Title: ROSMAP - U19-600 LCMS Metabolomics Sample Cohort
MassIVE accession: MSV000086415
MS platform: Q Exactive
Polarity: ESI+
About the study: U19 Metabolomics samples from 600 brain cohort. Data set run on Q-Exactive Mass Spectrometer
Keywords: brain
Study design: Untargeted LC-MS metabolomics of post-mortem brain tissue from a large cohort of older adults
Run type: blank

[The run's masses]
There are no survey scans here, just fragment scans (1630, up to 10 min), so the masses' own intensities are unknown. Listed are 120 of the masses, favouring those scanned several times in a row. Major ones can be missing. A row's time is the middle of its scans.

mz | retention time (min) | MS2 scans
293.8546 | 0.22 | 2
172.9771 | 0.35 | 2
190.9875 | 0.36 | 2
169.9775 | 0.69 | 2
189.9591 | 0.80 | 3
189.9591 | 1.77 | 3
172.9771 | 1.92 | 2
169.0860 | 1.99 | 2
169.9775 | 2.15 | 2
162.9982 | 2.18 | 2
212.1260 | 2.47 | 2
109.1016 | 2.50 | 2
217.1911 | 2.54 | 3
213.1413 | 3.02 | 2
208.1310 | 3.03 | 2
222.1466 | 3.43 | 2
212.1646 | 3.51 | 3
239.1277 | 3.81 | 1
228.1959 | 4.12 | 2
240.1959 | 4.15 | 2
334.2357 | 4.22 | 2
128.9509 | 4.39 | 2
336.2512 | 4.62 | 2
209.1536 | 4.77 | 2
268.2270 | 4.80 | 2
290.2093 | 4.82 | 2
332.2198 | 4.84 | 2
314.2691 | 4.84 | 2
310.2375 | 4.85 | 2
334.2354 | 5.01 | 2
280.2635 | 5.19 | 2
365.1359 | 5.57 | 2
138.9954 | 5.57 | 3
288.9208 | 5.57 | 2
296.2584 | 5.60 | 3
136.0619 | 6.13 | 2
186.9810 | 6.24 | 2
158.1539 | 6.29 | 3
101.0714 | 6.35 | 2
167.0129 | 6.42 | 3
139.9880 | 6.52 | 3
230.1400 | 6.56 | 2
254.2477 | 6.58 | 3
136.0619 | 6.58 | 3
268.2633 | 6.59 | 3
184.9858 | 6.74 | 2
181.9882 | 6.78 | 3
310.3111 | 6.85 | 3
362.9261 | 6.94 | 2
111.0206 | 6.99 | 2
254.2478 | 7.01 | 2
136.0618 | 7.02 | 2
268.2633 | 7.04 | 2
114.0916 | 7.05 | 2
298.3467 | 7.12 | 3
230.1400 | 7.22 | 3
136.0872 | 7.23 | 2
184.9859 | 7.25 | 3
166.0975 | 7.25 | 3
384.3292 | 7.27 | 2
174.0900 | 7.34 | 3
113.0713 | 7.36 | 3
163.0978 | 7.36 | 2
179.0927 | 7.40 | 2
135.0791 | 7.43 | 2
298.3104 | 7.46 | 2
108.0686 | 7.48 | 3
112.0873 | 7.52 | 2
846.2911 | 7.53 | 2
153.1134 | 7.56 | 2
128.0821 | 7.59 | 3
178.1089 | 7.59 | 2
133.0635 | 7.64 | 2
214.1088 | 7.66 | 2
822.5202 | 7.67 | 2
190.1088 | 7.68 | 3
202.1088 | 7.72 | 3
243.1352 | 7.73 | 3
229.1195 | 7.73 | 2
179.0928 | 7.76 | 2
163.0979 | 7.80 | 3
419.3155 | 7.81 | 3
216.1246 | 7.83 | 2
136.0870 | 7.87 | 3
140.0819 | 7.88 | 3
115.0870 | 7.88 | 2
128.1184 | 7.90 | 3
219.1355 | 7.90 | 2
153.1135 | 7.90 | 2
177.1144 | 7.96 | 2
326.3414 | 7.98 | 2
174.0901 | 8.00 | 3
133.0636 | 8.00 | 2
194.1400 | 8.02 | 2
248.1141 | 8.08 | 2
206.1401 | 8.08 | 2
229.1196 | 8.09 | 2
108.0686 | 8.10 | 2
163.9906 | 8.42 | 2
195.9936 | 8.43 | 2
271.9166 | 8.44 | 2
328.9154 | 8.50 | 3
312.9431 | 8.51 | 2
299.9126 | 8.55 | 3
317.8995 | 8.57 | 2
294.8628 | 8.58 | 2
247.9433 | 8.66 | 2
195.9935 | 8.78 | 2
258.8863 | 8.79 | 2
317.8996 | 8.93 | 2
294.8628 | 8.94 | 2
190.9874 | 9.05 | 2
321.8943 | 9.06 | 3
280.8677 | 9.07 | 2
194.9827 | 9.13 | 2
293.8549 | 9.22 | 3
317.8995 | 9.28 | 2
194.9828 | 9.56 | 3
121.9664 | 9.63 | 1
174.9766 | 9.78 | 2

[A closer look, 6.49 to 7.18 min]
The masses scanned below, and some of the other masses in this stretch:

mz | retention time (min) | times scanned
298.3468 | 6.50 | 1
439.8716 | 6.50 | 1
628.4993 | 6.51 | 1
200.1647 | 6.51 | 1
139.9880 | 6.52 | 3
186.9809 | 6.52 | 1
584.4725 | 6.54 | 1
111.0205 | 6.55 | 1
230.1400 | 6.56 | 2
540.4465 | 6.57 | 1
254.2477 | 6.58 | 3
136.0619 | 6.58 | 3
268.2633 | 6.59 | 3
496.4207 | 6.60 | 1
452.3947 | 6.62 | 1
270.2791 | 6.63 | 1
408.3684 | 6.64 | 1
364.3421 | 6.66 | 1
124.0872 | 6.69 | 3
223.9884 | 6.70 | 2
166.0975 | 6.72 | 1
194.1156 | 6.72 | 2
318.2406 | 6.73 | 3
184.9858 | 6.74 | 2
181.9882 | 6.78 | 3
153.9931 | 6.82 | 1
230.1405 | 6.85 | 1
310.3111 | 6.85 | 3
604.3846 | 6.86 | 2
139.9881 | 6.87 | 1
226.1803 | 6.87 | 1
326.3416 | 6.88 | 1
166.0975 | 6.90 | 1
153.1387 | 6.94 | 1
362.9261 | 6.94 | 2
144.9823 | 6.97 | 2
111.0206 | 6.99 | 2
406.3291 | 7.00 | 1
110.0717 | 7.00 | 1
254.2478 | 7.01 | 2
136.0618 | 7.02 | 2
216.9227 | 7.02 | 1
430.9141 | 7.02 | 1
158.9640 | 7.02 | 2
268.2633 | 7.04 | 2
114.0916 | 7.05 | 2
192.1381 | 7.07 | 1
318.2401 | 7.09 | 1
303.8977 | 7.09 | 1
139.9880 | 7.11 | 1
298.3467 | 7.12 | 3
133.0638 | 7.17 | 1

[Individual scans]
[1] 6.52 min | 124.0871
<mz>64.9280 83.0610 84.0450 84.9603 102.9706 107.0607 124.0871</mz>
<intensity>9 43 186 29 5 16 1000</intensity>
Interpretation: Best ion formula, uncertain: C6H10N3+.

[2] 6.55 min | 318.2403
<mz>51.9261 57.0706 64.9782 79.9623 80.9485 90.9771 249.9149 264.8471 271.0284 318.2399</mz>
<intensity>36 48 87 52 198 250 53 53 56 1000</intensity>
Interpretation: Composition C18H33NNaO2+; not identified further. Another ion of the same compound would help confirm this.

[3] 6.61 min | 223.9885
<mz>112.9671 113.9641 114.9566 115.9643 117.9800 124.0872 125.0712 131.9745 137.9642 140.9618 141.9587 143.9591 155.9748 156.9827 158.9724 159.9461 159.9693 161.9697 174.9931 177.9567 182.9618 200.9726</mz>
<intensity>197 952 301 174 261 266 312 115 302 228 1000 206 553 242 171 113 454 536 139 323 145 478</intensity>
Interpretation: Likely inorganic or metal-containing ion. (p = 0.80)

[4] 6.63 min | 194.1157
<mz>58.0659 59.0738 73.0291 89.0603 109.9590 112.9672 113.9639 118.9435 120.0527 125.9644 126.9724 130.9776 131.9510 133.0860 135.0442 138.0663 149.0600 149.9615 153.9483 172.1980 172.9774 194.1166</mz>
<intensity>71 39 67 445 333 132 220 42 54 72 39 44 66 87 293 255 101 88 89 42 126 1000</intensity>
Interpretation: Best ion formula, uncertain: C9H17NNaO2+. Another ion of the same compound would help confirm this.

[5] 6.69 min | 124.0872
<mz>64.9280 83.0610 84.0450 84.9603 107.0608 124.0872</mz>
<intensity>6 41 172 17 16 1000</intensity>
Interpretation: Best ion formula, uncertain: C6H10N3+.

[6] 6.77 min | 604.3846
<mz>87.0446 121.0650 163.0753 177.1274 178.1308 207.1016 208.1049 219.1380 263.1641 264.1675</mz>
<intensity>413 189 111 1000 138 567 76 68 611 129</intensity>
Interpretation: [M+NH4]+ of C34H50O8, probably Cc1cc(CCC(=O)OCCOCCOCCOC(=O)CCc2cc(C)c(O)c(C(C)(C)C)c2)cc(C(C)(C)C)c1O. (p = 0.85). Class: Benzene and substituted derivatives.
Chance of each structure for C34H50O8 [M+NH4]+: Cc1cc(CCC(=O)OCCOCCOCCOC(=O)CCc2cc(C)c(O)c(C(C)(C)C)c2)cc(C(C)(C)C)c1O, p=85%; none of these, p=15%
Peak assignments: 263.1641: C16H23O3+ (piece *CCOC(=O)CCc1cc(C)c(O)c(C(C)(C)C)c1); 219.1380: C14H19O2+ (piece *C(=O)CCc1cc(C)c(O)c(C(C)(C)C)c1); 207.1016: C12H15O3+; 177.1274: C12H17O+ (piece *Cc1cc(C)c(O)c(C(C)(C)C)c1); 163.0753: C10H11O2+; 121.0650: C8H9O+; 87.0446: C4H7O2+

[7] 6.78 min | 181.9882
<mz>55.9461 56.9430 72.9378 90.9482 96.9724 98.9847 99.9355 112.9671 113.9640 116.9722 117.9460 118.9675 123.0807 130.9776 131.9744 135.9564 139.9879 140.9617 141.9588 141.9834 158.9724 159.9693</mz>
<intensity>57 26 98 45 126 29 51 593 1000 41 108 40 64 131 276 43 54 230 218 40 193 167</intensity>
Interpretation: Likely inorganic or metal-containing ion. (p = 0.80)

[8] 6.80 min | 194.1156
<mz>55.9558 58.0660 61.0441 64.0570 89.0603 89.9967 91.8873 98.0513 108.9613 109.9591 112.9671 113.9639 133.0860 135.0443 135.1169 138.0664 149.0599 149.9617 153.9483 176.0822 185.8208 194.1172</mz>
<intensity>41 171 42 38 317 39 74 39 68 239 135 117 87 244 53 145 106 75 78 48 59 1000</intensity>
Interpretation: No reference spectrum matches. Formula: undetermined.

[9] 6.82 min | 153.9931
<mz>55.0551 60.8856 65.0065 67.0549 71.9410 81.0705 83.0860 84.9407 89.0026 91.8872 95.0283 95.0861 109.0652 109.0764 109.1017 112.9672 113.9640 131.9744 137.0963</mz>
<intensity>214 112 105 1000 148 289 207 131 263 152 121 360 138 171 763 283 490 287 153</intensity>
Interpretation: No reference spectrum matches. Formula: undetermined.

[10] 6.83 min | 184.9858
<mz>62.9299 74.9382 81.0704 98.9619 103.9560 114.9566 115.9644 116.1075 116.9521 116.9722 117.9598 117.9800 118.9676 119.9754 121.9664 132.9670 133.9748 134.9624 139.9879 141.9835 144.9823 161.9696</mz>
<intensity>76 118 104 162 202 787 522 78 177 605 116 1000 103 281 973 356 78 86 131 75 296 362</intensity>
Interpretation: Likely inorganic or metal-containing ion. (p = 0.80)

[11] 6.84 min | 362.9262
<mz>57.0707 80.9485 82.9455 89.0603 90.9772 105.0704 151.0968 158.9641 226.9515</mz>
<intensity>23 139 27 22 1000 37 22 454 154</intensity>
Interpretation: Likely salt cluster ion. (p = 0.94)

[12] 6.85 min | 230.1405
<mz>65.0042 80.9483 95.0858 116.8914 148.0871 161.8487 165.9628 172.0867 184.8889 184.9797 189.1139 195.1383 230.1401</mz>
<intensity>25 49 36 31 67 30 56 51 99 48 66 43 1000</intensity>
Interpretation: Composition C12H16N5+; not identified further. This scan alone may not settle the call.

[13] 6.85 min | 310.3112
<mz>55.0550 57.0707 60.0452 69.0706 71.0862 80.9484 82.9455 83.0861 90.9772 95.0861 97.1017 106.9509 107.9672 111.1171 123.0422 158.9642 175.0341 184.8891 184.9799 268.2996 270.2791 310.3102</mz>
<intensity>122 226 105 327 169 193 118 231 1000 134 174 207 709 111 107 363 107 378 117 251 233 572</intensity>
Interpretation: Best ion formula, uncertain: C20H40NO+. This scan alone may not settle the call. Some main peaks are unassigned, so the spectrum may be mixed.

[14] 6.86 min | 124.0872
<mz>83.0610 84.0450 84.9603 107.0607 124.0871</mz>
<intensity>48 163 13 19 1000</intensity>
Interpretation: Best ion formula, uncertain: C6H10N3+.

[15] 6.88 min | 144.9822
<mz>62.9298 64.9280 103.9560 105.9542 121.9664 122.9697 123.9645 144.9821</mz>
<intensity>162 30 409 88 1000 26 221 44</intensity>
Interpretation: Likely inorganic or metal-containing ion. (p = 0.80)

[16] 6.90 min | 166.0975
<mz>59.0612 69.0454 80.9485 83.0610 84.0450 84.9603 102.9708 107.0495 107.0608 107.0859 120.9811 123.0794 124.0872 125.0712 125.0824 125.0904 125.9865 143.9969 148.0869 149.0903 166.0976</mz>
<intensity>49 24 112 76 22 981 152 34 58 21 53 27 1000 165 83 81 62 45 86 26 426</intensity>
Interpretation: C8H12N3O+; most likely C8H11N3O as [M+H]+. No structure assigned.

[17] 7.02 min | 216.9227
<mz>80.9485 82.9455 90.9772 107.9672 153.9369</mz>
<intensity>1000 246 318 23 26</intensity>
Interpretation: Reads as salt cluster ion (C2O2ClF3Na3+). (p = 0.97)

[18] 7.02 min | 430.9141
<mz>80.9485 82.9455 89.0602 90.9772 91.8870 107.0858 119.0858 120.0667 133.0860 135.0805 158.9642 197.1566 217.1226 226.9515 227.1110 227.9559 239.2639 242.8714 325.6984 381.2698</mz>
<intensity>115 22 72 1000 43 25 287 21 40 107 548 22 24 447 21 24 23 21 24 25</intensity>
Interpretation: Likely salt cluster ion. (p = 0.84)

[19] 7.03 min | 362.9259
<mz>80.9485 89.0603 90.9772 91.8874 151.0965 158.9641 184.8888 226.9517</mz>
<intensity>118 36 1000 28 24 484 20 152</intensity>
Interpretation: Likely salt cluster ion. (p = 0.94)

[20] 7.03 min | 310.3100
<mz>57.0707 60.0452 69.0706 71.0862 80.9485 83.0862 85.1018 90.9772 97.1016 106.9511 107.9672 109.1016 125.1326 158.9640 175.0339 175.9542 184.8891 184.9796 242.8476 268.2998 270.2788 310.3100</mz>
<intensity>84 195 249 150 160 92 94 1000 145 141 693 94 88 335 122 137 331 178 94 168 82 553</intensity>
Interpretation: Composition C20H40NO+; not identified further. This scan alone may not settle the call. Some main peaks are unassigned, so the spectrum may be mixed.

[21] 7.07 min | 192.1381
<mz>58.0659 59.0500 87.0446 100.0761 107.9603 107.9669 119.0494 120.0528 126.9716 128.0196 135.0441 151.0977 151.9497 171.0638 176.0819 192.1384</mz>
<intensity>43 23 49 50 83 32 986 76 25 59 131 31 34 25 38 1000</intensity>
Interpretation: Composition C12H18NO+; not identified further. This scan alone may not settle the call. (p = 0.98).
Peak assignments: 192.1384: precursor; 119.0494: C8H7O+; 100.0761: C5H10NO+; 58.0659: C3H8N+

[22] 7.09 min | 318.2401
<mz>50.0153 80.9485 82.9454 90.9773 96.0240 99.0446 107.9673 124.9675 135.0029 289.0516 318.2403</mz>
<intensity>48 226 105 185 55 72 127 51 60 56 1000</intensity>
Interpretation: Composition C18H33NNaO2+; not identified further. Another ion of the same compound would help confirm this.

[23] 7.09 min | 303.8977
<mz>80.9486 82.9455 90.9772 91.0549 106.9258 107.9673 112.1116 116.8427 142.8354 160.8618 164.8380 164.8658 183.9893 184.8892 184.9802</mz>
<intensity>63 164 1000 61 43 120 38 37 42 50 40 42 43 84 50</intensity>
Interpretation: Likely inorganic or metal-containing ion. (p = 0.80)

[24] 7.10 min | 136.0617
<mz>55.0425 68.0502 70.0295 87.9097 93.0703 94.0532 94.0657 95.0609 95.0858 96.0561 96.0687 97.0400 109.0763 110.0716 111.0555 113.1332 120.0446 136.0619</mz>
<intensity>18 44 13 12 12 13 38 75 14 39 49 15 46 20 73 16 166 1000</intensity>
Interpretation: Best ion formula, uncertain: C5H6N5+. The call may need more than this one scan.

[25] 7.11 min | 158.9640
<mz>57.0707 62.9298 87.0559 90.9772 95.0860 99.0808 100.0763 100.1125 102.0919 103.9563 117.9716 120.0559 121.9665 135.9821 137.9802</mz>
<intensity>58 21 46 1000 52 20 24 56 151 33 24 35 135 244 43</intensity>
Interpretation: Likely salt cluster ion. This scan alone may not settle the call. (p = 0.78)

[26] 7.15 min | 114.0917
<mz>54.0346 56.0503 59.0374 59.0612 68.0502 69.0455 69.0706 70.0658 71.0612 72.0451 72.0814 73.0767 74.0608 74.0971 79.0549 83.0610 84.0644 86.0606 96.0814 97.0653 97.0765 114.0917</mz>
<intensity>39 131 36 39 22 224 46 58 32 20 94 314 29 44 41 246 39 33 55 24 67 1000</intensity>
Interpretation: Composition C6H12NO+; not identified further.

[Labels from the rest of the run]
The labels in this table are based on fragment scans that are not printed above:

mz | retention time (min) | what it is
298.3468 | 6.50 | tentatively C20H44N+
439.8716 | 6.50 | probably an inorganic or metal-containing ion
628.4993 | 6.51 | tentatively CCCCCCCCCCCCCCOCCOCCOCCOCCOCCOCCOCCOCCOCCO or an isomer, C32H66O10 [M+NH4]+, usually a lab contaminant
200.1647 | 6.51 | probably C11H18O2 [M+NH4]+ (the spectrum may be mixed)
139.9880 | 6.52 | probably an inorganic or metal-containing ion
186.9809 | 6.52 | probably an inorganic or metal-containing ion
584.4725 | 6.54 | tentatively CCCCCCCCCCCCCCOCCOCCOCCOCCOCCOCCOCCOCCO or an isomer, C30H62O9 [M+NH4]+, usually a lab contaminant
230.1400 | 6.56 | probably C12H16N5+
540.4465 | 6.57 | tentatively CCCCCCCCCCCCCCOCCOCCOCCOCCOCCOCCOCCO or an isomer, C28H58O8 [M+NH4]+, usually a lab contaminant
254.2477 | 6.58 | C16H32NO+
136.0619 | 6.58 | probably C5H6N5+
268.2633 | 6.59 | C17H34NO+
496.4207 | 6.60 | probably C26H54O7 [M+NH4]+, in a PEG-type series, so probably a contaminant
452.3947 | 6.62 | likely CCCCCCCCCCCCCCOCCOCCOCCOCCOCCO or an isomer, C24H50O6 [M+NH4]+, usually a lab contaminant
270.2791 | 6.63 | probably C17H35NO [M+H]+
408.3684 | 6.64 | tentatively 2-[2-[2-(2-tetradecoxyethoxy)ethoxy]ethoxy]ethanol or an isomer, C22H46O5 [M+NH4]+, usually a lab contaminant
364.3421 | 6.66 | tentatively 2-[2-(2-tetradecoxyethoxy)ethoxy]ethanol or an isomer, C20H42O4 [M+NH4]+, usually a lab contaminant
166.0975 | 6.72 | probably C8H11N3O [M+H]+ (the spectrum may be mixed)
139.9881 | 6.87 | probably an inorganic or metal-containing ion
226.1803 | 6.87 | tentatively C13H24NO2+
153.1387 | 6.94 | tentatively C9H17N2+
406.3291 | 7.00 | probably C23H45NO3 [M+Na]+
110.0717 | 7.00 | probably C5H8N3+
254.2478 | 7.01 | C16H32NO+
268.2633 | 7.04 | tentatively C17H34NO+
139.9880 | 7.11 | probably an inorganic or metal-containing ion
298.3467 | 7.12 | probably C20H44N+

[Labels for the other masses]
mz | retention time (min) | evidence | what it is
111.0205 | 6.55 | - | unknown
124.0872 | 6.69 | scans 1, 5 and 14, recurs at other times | tentatively C6H10N3+ (perhaps background, or a peak's tail)
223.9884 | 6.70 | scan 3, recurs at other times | probably an inorganic or metal-containing ion (perhaps background, or a peak's tail)
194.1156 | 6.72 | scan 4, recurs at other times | tentatively C9H17NNaO2+ (perhaps background, or a peak's tail)
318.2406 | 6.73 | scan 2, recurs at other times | probably C18H33NNaO2+ (perhaps background, or a peak's tail)
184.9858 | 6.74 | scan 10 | probably an inorganic or metal-containing ion
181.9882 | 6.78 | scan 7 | probably an inorganic or metal-containing ion
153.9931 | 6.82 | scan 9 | unknown
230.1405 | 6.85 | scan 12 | probably C12H16N5+
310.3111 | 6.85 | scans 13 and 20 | tentatively C20H40NO+ (the spectrum may be mixed)
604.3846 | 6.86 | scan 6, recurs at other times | likely Cc1cc(CCC(=O)OCCOCCOCCOC(=O)CCc2cc(C)c(O)c(C(C)(C)C)c2)cc(C(C)(C)C)c1O, C34H50O8 [M+NH4]+, usually a lab contaminant (perhaps background, or a peak's tail)
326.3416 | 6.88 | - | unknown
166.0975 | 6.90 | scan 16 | probably C8H11N3O [M+H]+
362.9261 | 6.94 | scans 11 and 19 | probably a salt cluster ion
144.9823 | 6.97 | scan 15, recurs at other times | probably an inorganic or metal-containing ion (perhaps background, or a peak's tail)
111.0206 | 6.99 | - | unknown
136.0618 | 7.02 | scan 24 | tentatively C5H6N5+
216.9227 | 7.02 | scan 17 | probably a salt cluster ion
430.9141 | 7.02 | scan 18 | probably a salt cluster ion
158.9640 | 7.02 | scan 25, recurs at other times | probably a salt cluster ion (perhaps background, or a peak's tail)
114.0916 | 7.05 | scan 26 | probably C6H12NO+
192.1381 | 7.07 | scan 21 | probably C12H18NO+
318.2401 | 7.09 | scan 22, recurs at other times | probably C18H33NNaO2+ (perhaps background, or a peak's tail)
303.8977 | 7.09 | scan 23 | probably an inorganic or metal-containing ion
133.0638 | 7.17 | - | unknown